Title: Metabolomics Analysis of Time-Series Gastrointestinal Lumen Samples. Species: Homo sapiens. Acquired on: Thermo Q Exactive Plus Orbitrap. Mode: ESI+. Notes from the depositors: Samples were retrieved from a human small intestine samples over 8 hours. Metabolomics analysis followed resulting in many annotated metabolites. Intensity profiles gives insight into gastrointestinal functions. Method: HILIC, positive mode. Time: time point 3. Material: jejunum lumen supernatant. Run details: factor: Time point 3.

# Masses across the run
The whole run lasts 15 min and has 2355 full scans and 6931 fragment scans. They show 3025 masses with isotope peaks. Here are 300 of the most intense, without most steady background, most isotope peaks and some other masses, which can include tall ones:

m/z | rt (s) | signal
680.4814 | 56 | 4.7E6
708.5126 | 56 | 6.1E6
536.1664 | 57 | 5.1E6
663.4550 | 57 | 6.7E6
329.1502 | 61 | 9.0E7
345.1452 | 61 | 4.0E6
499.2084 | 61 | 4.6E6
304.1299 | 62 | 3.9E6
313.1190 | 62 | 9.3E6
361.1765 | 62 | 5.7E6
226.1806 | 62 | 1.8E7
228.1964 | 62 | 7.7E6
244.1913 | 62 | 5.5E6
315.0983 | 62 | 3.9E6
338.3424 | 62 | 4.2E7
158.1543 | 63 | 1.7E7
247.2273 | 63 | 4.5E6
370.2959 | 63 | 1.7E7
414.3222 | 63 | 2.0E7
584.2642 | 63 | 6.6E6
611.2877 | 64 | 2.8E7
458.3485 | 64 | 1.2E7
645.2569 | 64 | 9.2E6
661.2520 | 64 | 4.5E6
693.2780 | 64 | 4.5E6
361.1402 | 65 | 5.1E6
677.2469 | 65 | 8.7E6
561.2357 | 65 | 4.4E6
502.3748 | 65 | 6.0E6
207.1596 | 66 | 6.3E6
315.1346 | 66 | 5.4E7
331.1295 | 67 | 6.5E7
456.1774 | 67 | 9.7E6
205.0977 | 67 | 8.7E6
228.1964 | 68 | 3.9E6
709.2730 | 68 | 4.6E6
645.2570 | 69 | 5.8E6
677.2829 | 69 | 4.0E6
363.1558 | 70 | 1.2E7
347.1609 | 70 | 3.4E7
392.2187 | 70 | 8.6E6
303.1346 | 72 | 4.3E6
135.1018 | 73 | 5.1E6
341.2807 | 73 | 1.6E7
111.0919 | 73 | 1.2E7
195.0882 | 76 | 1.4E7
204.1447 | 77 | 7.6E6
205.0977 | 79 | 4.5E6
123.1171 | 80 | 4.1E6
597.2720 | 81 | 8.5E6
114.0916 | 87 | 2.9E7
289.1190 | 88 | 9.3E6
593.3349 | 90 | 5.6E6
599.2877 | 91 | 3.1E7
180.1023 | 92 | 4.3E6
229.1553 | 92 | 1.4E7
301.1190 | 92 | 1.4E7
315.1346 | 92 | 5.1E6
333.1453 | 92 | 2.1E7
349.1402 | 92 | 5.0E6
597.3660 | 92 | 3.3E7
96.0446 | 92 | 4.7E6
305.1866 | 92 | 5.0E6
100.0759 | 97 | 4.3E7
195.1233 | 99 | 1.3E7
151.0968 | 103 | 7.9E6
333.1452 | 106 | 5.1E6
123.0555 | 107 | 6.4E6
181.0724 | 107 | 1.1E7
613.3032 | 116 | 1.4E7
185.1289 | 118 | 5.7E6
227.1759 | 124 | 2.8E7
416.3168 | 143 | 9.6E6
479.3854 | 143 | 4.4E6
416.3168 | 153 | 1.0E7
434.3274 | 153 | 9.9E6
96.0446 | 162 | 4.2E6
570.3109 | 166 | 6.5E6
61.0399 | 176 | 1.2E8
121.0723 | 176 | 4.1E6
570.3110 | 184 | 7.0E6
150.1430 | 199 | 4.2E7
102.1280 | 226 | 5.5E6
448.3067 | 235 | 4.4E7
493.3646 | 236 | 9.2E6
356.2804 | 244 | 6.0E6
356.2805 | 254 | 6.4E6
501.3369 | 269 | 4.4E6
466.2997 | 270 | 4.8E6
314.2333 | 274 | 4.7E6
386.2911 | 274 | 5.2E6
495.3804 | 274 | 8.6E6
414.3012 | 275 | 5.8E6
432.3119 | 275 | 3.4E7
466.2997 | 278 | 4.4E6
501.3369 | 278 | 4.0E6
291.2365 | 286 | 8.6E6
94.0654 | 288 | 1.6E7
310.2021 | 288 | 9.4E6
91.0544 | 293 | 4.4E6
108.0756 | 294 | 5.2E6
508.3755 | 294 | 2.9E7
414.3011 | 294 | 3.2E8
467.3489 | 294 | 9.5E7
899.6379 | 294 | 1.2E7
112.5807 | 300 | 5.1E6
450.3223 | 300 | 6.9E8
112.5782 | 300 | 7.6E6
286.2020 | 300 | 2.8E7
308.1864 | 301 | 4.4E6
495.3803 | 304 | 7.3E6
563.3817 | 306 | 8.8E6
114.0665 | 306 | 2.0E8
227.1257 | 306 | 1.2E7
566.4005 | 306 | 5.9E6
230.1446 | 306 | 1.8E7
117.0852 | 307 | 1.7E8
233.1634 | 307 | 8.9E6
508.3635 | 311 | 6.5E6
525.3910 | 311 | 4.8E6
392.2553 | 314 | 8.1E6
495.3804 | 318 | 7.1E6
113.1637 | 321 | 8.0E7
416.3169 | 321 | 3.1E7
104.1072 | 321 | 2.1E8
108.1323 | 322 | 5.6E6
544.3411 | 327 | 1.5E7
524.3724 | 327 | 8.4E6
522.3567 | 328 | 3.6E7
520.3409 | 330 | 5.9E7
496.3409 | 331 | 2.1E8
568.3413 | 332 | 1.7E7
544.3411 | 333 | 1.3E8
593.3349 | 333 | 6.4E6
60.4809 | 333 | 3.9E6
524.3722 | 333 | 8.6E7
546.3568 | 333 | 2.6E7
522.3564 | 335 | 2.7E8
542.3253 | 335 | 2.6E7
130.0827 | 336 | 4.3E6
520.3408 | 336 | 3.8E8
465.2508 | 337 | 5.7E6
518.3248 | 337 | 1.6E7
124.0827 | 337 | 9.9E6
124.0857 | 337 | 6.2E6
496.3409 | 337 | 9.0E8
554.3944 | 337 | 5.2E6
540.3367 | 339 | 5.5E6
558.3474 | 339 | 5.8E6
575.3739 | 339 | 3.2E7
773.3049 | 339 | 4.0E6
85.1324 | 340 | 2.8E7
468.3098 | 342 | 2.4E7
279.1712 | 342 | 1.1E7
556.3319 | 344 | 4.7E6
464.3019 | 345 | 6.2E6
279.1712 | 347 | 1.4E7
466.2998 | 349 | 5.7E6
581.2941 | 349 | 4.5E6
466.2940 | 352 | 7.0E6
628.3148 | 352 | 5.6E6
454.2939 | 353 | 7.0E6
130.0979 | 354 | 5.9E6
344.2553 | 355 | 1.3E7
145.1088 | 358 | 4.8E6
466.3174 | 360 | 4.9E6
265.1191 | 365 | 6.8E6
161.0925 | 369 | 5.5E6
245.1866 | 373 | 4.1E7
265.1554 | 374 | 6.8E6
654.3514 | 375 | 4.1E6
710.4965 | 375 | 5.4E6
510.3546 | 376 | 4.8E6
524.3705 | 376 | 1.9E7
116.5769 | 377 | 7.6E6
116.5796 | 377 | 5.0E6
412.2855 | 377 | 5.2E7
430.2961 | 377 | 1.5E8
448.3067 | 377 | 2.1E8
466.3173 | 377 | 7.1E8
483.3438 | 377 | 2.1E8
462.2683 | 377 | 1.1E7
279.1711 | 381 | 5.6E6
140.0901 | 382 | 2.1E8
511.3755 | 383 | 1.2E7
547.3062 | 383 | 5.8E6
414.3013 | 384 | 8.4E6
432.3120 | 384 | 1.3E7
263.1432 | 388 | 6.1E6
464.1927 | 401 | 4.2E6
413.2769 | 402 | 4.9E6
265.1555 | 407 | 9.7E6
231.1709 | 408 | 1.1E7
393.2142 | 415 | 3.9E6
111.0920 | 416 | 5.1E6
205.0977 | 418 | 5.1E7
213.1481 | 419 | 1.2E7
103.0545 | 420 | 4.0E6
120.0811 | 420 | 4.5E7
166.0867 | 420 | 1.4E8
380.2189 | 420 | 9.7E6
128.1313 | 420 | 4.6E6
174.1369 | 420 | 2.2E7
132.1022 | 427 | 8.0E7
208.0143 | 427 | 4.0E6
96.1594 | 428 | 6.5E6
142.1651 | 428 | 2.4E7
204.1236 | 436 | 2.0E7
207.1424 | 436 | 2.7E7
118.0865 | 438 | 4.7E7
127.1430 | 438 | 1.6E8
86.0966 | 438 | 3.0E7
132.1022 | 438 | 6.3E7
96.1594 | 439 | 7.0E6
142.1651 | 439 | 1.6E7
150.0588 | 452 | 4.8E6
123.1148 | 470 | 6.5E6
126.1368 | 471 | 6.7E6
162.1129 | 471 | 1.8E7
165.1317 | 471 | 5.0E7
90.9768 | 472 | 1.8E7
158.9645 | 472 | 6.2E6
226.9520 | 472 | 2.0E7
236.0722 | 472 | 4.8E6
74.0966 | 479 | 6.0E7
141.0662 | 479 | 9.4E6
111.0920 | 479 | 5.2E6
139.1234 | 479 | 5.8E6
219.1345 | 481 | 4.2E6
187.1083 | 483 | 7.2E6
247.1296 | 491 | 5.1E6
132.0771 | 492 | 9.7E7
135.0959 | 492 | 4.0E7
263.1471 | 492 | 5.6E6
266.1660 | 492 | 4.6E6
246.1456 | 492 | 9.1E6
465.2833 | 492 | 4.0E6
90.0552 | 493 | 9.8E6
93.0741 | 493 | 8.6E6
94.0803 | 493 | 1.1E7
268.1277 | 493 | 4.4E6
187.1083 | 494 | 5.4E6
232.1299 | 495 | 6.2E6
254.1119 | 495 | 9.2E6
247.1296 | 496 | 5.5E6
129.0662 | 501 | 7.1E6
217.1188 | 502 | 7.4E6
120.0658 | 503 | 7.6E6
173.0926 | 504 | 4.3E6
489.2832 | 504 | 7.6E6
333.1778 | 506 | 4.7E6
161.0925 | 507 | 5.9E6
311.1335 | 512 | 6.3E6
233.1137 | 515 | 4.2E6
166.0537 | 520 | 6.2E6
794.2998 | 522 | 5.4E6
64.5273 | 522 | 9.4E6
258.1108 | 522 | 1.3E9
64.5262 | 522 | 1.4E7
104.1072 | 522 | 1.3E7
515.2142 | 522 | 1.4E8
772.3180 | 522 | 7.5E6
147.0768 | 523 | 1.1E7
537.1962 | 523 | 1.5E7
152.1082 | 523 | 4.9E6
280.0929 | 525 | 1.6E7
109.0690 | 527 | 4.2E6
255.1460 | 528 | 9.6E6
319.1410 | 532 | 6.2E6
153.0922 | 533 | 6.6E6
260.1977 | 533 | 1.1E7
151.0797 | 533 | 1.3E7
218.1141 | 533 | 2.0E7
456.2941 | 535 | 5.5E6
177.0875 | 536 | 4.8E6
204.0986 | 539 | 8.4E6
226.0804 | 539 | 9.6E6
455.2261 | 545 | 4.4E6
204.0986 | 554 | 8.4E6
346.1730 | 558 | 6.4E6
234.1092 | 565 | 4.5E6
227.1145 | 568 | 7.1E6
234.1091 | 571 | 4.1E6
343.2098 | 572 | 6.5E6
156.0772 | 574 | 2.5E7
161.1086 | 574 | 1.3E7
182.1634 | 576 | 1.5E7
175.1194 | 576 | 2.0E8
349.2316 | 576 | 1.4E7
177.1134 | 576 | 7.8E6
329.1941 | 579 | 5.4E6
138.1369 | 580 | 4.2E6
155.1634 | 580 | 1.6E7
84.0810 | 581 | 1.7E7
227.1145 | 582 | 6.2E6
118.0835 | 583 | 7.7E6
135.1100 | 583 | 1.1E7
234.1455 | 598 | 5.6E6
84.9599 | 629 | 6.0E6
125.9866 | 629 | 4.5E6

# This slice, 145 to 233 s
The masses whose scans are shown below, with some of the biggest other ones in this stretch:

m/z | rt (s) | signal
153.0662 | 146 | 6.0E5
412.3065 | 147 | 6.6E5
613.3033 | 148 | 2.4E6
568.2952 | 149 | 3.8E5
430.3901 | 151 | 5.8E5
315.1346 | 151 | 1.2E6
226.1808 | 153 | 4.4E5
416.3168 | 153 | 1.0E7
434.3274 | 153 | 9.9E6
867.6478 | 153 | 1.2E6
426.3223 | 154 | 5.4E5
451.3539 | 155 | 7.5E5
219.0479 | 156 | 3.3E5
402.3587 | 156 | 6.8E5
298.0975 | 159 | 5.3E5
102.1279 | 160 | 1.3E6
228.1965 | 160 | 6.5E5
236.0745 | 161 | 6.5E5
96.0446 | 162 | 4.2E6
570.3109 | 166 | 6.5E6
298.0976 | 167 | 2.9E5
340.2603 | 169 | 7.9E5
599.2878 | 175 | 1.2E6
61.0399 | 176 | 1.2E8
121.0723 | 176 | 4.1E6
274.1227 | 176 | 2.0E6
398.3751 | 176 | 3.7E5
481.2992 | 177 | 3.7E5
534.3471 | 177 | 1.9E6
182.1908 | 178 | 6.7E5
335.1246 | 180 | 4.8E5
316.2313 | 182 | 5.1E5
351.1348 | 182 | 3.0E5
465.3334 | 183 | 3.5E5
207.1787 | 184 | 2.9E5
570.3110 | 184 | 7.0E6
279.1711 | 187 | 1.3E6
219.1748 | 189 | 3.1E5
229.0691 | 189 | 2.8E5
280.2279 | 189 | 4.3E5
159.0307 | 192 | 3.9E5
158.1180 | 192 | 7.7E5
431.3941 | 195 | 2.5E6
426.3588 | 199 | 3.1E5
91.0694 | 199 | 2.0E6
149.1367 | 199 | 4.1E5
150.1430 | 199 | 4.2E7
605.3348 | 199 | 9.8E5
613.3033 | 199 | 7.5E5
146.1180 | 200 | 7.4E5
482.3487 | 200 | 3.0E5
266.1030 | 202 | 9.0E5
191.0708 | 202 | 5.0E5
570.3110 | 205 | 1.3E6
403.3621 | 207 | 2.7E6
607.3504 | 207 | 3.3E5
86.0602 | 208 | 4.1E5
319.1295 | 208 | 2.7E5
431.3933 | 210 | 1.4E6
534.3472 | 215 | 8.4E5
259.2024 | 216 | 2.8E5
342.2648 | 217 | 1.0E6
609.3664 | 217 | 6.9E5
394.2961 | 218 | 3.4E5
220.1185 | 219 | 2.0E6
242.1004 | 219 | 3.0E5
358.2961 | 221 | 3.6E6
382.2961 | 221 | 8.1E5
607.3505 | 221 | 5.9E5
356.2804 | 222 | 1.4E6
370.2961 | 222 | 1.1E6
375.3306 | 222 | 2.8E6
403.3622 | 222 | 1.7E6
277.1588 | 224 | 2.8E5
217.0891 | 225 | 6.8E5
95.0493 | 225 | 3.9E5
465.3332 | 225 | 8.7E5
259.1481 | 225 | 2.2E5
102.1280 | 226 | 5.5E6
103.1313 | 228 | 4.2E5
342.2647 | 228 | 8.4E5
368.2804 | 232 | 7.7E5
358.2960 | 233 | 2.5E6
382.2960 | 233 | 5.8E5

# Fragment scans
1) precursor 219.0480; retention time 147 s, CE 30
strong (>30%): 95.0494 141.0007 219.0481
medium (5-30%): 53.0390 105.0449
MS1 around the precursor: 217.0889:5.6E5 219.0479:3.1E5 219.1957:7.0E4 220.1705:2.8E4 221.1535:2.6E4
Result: Assigned ions: 141.0007 C6H5O2S+, 95.0494 C6H7O+, 53.0390 C4H5+. C12H11O2S+; most likely C12H10O2S as [M+H]+. No structure assigned. (p = 1.00). Likely class: Benzene and substituted derivatives.
Possible structures for C12H10O2S [M+H]+ (probability):
- Diphenylsulfone, O=S(=O)(c1ccccc1)c1ccccc1 (0.45)
- none of these (0.55)

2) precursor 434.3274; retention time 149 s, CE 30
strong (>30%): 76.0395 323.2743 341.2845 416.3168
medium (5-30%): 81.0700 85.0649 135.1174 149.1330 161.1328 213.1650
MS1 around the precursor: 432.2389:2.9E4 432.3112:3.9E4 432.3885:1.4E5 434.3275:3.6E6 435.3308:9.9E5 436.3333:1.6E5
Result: [M+H]+, C26H43NO4, C1CC2CC(O)CCC2(C)C2CCC3(C)C(C(C)CCC(=O)NCC(=O)O)CCC3C12, Glycolithocholic acid [level 2]

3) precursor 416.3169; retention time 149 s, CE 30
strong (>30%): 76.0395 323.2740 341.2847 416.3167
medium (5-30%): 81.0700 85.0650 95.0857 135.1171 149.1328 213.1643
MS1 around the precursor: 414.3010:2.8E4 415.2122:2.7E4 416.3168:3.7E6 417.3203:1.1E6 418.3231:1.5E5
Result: Appears at about the same time as scan 2, and the two masses fit one molecule, C26H43NO4, as [M+H]+ there and [M+H-H2O]+ here. So this ion is probably C26H42NO3+.

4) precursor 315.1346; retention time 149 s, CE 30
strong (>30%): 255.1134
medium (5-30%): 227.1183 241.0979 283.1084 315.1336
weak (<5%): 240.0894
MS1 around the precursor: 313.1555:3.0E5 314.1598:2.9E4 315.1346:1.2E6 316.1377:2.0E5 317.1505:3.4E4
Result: Assigned ions: 283.1084 C16H15N2O3+, 255.1134 C15H15N2O2+. Composition C17H19N2O4+; not identified further. (p = 1.00)

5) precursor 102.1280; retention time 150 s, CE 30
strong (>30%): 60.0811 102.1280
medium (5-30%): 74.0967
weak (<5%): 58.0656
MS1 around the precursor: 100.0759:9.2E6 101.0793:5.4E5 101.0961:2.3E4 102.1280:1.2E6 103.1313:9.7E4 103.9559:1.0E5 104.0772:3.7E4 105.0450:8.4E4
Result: Assigned product ions: 74.0967 C4H12N+, 60.0811 C3H10N+, 58.0656 C3H8N+. Composition C6H16N+; not identified further. (p = 1.00) Likely class: Organonitrogen compounds.

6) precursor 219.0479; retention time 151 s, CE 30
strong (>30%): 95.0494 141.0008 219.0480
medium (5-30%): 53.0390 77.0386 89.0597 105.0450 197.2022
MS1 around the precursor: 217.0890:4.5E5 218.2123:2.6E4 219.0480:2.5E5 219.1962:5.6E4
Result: C12H11O2S+; most likely C12H10O2S as [M+H]+. No structure assigned. (p = 1.00).
Possible structures for C12H10O2S [M+H]+ (probability):
- Diphenylsulfone, O=S(=O)(c1ccccc1)c1ccccc1 (0.45)
- none of these (0.55)

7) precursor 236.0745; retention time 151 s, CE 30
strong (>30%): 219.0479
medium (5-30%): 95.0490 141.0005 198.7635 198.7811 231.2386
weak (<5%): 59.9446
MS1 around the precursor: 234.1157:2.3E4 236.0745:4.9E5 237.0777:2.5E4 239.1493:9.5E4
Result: C12H10O2S, seen as [M+NH4]+; assigned to Diphenylsulfone, O=S(=O)(c1ccccc1)c1ccccc1. (p = 0.94). Likely class: Benzene and substituted derivatives.
Possible structures for C12H10O2S [M+NH4]+ (probability):
- Diphenylsulfone, O=S(=O)(c1ccccc1)c1ccccc1 (0.94)
- none of these (0.06)

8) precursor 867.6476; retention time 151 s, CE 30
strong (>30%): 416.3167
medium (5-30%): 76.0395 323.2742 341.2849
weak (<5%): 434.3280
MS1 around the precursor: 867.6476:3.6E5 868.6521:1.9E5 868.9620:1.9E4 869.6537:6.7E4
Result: Appears at about the same time as scan 2, and together they fit one molecule, C26H43NO4, as [M+H]+ there and [2M+H]+ here. So this ion is probably C52H87N2O8+.

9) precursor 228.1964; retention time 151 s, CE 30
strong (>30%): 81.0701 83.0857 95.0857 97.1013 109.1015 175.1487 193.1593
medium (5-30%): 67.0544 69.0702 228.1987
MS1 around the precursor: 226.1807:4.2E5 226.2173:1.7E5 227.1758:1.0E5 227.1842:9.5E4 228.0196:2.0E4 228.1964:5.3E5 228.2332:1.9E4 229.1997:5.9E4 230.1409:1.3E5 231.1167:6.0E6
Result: Assigned product ions: 175.1487 C13H19+, 109.1015 C8H13+, 95.0857 C7H11+. Composition C13H26NO2+; not identified further. (p = 1.00)

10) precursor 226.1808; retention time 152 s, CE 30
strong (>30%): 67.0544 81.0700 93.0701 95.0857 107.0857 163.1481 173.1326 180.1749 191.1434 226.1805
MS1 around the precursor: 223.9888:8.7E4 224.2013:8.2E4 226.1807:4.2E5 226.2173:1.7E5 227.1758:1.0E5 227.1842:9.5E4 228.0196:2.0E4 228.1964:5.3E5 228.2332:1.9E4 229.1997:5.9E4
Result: Fragment formulas: 173.1326 C13H17+, 95.0857 C7H11+, 81.0700 C6H9+. Composition C13H24NO2+; not identified further. (p = 0.99)

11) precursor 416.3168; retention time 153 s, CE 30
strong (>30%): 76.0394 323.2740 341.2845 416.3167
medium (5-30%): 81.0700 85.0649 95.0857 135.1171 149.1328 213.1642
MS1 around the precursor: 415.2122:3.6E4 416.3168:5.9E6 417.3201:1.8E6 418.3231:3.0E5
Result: Comes out with scan 2, and the two masses fit one molecule, C26H43NO4, as [M+H]+ there and [M+H-H2O]+ here. The ion is then C26H42NO3+.

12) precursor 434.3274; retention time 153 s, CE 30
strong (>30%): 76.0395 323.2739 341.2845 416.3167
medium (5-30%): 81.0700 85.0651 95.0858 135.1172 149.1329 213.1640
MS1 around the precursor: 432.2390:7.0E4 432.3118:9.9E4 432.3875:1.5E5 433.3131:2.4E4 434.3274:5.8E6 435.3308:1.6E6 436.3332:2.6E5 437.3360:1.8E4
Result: Assigned ions: 416.3167 C26H42NO3+, 76.0395 C2H6NO2+. C26H43NO4, seen as [M+H]+. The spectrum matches Glycolithocholic acid, CC(CCC(=O)NCC(=O)O)C1CCC2C3CCC4CC(O)CCC4(C)C3CCC12C (MSI level 2). No standard was run, so an isomer is possible. Class: Steroids and steroid derivatives.

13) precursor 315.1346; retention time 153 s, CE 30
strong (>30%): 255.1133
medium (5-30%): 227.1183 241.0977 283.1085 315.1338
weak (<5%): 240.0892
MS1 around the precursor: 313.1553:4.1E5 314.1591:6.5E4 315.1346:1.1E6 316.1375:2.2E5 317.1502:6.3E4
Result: Fragments: 283.1085 C16H15N2O3+, 255.1133 C15H15N2O2+, 227.1183 C14H15N2O+. C17H19N2O4+; most likely C17H18N2O4 as [M+H]+. No structure assigned. (p = 0.83)

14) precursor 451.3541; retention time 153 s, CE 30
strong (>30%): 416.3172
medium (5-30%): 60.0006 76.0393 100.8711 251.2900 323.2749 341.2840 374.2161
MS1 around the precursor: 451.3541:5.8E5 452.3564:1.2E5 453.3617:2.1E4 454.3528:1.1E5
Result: Comes out with scan 2, and the two masses fit one molecule, C26H43NO4, as [M+H]+ there and [M+NH4]+ here. The ion is then C26H47N2O4+.

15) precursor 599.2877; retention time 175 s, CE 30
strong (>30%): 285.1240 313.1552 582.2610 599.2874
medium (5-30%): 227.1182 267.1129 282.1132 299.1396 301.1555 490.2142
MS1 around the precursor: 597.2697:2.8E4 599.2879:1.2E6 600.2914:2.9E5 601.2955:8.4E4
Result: Tentatively C=CC1=C(C)C(=Cc2[nH]c(Cc3[nH]c(C=C4NC(=O)C(C)=C4C=C)c(C)c3CCC(=O)O)c(CCC(=O)OC)c2C)NC1=O or a related isomer (C34H38N4O6, [M+H]+). (p = 0.51).
Possible structures for C34H38N4O6 [M+H]+ (probability):
- C=CC1=C(C)C(=Cc2[nH]c(Cc3[nH]c(C=C4NC(=O)C(C)=C4C=C)c(C)c3CCC(=O)O)c(CCC(=O)OC)c2C)NC1=O (0.13)
- C=CC1=C(C)C(=O)NC1=Cc1[nH]c(Cc2[nH]c(C=C3NC(=O)C(C)=C3C=C)c(C)c2CCC(=O)OC)c(CCC(=O)O)c1C (0.04)
- none of these (0.83)

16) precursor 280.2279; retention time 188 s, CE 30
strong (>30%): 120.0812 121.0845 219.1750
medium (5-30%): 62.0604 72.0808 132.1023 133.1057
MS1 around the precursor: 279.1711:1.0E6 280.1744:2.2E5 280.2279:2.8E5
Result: Ion formula probably C17H30NO2+. (p = 0.88).
Possible structures for C17H29NO2 [M+H]+ (probability):
- 2,6-ditert-butyl-4-[(2-hydroxyethylamino)methyl]phenol, CC(C)(C)c1cc(CNCCO)cc(C(C)(C)C)c1O (0.10)
- CC(C)(C)CC(C)(C)c1ccc(O)c(C[N+](C)(C)[O-])c1 (0.04)
- none of these (0.86)

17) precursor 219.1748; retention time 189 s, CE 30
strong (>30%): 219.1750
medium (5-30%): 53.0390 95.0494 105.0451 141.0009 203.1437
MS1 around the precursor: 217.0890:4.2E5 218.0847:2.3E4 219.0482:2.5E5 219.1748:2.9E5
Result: C15H23O+; most likely C15H22O as [M+H]+. No structure assigned. (p = 0.87)

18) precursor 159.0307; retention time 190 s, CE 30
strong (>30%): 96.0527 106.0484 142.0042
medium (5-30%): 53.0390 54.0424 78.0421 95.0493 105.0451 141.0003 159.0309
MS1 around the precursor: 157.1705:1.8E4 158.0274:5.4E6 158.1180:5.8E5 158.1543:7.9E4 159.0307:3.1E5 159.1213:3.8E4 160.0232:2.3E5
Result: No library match. Formula: undetermined. Mass differences fit NH3 to 142.0042. Low-mass fragments fit 95.0493 C6H7O+, 53.0390 C4H5+.

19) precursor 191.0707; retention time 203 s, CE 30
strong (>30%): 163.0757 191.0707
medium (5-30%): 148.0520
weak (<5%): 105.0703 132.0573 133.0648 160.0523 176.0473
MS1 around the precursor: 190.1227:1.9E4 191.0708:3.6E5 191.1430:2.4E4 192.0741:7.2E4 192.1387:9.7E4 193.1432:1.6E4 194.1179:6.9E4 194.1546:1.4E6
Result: Peaks explained: 163.0757 C10H11O2+, 133.0648 C9H9O+, 105.0703 C8H9+. Composition C11H11O3+; not identified further. (p = 1.00) Likely class: Cinnamic acids and derivatives.

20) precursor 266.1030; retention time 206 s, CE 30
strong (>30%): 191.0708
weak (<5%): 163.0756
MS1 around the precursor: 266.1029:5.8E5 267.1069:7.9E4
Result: Composition C13H16NO5+; not identified further. (p = 0.98)

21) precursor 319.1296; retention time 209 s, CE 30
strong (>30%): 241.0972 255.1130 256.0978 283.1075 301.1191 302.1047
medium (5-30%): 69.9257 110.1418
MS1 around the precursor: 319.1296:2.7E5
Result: C16H19N2O5+; most likely C16H18N2O5 as [M+H]+. No structure assigned. (p = 0.70).
Possible structures for C16H18N2O5 [M+H]+ (probability):
- C=CC1=C(C)C(=O)NC1(O)C=C1NC(=O)C(CCC(=O)O)=C1C (0.08)
- C=CC1=C(C)C(O)(C=C2NC(=O)C(CCC(=O)O)=C2C)NC1=O (0.06)
- none of these (0.86)

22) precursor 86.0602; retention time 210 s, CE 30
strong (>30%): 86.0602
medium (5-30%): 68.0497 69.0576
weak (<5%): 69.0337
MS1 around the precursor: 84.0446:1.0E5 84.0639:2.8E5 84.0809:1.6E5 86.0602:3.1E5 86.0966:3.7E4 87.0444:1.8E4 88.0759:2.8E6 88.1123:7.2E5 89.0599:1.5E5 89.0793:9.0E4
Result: C4H8NO+; most likely C4H7NO as [M+H]+. No structure assigned. (p = 0.95)

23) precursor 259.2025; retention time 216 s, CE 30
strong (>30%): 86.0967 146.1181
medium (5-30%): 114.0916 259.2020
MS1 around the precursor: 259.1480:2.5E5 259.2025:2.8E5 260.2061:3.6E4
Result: C13H27N2O3+; most likely C13H26N2O3 as [M+H]+. No structure assigned. (p = 0.97) Likely class: Carboxylic acids and derivatives.

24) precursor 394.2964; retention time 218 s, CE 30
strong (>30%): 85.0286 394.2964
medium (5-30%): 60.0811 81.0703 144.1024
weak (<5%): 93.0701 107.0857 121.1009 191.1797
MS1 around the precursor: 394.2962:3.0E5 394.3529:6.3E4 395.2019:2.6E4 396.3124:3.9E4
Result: Assigned ions: 85.0286 C4H5O2+, 81.0703 C6H9+, 60.0811 C3H10N+. Composition C23H40NO4+; not identified further. (p = 1.00) Likely class: Fatty Acyls.

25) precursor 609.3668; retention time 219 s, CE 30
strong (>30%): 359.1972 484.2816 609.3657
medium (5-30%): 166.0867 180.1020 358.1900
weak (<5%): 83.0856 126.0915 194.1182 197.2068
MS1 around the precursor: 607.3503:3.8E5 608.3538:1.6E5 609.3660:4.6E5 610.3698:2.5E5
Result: Assigned ions: 484.2816 C27H38N3O5+, 359.1972 C20H27N2O4+, 194.1182 C11H16NO2+, 180.1020 C10H14NO2+, 166.0867 C9H12NO2+, 126.0915 C7H12NO+. C34H49N4O6+; most likely C34H48N4O6 as [M+H]+. No structure assigned. (p = 0.72).
Possible structures for C34H48N4O6 [M+H]+ (probability):
- CCC1C(=O)NC(C(C)C2=NC(=Cc3[nH]c(CC4NC(=O)C(C)C4CC)c(C)c3CCC(=O)O)C(CCC(=O)O)=C2C)C1C (0.16)
- CCC1=C(C)C(Cc2[nH]c(CC3N=C(CC4NC(=O)C(C)C4CC)C(C)=C3CCC(=O)O)c(CCC(=O)OC)c2C)NC1=O (in silico) (0.04)
- none of these (0.80)

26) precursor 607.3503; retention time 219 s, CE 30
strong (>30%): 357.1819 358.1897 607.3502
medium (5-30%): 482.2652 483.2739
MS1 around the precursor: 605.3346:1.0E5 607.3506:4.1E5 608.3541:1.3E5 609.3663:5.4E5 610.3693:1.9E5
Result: Ion formula probably C34H47N4O6+. (p = 0.69).
Possible structures for C34H46N4O6 [M+H]+ (probability):
- CCC1=C(C)C(Cc2[nH]c(C=C3N=C(CC4NC(=O)C(C)C4CC)C(C)=C3CCC(=O)O)c(CCC(=O)OC)c2C)NC1=O (in silico) (0.14)
- CCC1=C(C)C(Cc2[nH]c(C=C3N=C(CC4NC(=O)C(C)C4CC)C(C)=C3CCC(=O)OC)c(CCC(=O)O)c2C)NC1=O (in silico) (0.03)
- none of these (0.83)

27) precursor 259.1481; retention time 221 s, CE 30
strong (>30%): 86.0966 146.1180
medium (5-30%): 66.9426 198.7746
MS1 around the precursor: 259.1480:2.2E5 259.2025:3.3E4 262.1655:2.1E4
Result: Composition C12H23N2O2S+; not identified further. Another ion of the same compound would help confirm this. (p = 0.96)

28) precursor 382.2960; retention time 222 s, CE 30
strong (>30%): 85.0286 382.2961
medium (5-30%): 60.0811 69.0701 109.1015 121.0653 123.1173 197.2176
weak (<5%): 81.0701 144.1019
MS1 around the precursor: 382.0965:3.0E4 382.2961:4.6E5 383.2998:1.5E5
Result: Peaks explained: 109.1015 C8H13+, 85.0286 C4H5O2+, 69.0701 C5H9+. Level 3: CAR 15:2 | C22H39NO4 | [M+H]+. Double-bond position and branching are not determined.

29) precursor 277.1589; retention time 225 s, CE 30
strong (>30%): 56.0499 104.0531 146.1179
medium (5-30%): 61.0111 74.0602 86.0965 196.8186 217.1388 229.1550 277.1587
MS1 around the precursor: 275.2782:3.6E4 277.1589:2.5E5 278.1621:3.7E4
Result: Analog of Met-Leu (CSCCC(N)C(=O)NC(CC(C)C)C(=O)O); mass difference +14.0157, +CH2. That gives C12H24N2O3S ([M+H]+). Likely change: one more CH2 (methylated form or homolog). The formula is firmer than the structure.

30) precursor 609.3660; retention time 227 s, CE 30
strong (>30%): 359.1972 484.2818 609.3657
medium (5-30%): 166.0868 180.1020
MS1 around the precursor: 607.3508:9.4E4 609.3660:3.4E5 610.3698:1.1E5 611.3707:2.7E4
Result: C34H49N4O6+; most likely C34H48N4O6 as [M+H]+. No structure assigned. (p = 0.72).
Possible structures for C34H48N4O6 [M+H]+ (probability):
- CCC1C(=O)NC(C(C)C2=NC(=Cc3[nH]c(CC4NC(=O)C(C)C4CC)c(C)c3CCC(=O)O)C(CCC(=O)O)=C2C)C1C (0.16)
- CCC1=C(C)C(Cc2[nH]c(CC3N=C(CC4NC(=O)C(C)C4CC)C(C)=C3CCC(=O)O)c(CCC(=O)OC)c2C)NC1=O (in silico) (0.04)
- none of these (0.80)

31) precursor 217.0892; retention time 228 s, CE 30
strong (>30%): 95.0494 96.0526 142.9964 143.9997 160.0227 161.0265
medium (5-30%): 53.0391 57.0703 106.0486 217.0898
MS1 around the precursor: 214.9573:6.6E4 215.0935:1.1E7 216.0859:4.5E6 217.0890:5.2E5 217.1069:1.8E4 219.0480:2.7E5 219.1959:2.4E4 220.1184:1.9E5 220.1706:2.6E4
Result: Likely magnesium adduct ion: MgC4H16N3O4Na+. (p = 0.55)

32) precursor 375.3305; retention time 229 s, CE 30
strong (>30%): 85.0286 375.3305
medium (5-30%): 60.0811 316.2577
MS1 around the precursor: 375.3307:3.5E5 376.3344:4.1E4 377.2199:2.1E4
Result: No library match. Formula: undetermined. Low-mass fragments fit 85.0286 C4H5O2+, 60.0811 C3H10N+. Possible markers: 85.0286 (the acylcarnitine marker).

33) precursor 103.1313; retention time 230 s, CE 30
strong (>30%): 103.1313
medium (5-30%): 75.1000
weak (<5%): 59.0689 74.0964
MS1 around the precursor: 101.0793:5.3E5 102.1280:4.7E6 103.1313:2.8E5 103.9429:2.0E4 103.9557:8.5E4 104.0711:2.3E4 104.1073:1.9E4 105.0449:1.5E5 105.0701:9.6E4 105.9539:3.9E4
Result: Composition C6H16N+; not identified further. The selected precursor is its M+1 isotope peak.

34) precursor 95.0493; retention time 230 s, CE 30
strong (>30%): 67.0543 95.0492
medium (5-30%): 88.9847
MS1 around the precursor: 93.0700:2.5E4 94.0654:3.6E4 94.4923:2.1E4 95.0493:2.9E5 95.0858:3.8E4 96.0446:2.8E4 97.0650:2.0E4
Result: Composition C6H7O+; not identified further. A better scan would help confirm this. (p = 0.96)

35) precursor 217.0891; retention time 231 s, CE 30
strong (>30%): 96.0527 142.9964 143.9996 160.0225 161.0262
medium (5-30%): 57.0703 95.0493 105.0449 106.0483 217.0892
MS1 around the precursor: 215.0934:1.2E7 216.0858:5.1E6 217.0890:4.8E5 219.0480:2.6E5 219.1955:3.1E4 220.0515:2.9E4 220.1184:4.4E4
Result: Likely magnesium adduct ion: MgC4H16N3O4Na+. (p = 0.55)

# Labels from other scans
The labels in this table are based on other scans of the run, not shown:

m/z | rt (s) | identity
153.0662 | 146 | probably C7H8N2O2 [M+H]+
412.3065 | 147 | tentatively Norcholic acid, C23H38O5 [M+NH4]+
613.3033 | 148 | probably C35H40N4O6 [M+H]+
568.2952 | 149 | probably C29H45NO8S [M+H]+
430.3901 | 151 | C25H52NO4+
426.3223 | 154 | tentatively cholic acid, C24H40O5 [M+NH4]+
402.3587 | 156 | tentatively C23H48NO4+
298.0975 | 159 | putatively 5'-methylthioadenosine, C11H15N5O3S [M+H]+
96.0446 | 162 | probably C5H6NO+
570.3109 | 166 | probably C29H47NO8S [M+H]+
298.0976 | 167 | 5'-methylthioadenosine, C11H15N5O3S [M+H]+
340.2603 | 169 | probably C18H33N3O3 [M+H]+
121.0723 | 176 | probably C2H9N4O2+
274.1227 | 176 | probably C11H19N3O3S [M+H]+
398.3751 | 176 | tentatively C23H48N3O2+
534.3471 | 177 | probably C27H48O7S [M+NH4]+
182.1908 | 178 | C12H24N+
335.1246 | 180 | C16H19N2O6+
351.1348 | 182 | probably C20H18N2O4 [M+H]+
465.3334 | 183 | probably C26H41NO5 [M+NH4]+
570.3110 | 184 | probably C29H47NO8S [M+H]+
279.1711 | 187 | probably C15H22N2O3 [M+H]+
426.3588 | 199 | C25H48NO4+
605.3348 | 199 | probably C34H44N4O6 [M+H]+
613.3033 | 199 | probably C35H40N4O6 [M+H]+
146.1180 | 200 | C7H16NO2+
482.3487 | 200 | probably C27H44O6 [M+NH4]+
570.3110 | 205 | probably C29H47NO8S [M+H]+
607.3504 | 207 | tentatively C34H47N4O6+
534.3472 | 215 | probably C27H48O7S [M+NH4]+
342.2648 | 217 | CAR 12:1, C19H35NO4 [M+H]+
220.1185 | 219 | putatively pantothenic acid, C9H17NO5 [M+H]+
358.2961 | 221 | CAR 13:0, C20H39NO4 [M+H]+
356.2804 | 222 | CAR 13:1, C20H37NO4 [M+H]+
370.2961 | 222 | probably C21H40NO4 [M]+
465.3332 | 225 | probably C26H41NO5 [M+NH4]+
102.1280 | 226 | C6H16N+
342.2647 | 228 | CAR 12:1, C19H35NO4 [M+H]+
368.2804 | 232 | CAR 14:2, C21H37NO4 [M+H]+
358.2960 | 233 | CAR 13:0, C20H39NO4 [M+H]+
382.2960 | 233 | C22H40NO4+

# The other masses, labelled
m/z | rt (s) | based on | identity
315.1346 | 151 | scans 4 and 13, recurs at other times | probably C17H18N2O4 [M+H]+ (perhaps background, or a peak's tail)
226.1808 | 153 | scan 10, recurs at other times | C13H24NO2+ (perhaps background, or a peak's tail)
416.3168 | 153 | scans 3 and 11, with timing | probably [M+H-H2O]+ of the molecule that gives 434.3274 (putatively Glycolithocholic acid)
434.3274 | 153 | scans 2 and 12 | putatively Glycolithocholic acid, C26H43NO4 [M+H]+
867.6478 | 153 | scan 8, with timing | probably [2M+H]+ of the molecule that gives 434.3274 (putatively Glycolithocholic acid)
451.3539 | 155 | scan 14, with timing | probably [M+NH4]+ of the molecule that gives 434.3274 (putatively Glycolithocholic acid)
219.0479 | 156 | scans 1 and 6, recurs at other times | probably C12H10O2S [M+H]+ (perhaps background, or a peak's tail)
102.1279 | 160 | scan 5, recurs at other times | C6H16N+ (perhaps background, or a peak's tail)
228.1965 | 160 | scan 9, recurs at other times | C13H26NO2+ (perhaps background, or a peak's tail)
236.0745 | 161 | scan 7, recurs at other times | Diphenylsulfone, C12H10O2S [M+NH4]+, usually a lab contaminant (perhaps background, or a peak's tail)
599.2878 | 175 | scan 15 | tentatively C=CC1=C(C)C(=Cc2[nH]c(Cc3[nH]c(C=C4NC(=O)C(C)=C4C=C)c(C)c3CCC(=O)O)c(CCC(=O)OC)c2C)NC1=O or an isomer, C34H38N4O6 [M+H]+
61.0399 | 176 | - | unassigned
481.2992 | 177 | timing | probably [M+H-2H2O]+ of the molecule that gives 534.3471 (C27H48O7S)
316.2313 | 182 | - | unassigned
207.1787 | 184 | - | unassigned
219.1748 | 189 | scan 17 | probably C15H22O [M+H]+
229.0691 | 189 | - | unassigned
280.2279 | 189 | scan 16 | tentatively C17H30NO2+
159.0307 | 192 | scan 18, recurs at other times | unassigned (perhaps background, or a peak's tail)
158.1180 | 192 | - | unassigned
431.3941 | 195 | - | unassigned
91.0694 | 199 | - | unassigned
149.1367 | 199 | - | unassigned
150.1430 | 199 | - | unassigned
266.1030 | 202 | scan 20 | C13H16NO5+
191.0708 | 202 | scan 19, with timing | C11H11O3+, probably an in-source fragment of the molecule that gives 266.1030 (C13H16NO5+)
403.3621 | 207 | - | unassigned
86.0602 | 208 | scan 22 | probably C4H7NO [M+H]+
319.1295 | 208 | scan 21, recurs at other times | probably C16H18N2O5 [M+H]+ (perhaps background, or a peak's tail)
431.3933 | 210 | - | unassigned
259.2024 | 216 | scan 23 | probably C13H26N2O3 [M+H]+
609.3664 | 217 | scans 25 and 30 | probably C34H48N4O6 [M+H]+
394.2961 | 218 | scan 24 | C23H40NO4+
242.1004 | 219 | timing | probably [M+Na]+ of the molecule that gives 220.1185 (putatively pantothenic acid)
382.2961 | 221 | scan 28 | CAR 15:2, C22H39NO4 [M+H]+
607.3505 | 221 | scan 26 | tentatively C34H47N4O6+
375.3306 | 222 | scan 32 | unassigned
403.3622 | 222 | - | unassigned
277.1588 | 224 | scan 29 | probably C12H24N2O3S [M+H]+
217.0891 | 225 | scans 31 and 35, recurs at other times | probably a magnesium adduct ion (perhaps background, or a peak's tail)
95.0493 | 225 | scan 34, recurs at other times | probably C6H7O+ (perhaps background, or a peak's tail)
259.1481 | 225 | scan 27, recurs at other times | probably C12H23N2O2S+ (perhaps background, or a peak's tail)
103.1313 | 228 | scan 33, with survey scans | probably an isotope peak of 102.1280

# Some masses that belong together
- At 153 s, 4 masses probably come from one molecule, putatively Glycolithocholic acid (C26H43NO4): 434.3274 [M+H]+, 451.3539 [M+NH4]+, 416.3168 [M+H-H2O]+ and 867.6478 [2M+H]+.
- At 177 s, 2 masses probably come from one molecule, C27H48O7S: 534.3471 [M+NH4]+ and 481.2992 [M+H-2H2O]+.
- At 219 s, 2 masses probably come from one molecule, putatively pantothenic acid (C9H17NO5): 220.1185 [M+H]+ and 242.1004 [M+Na]+.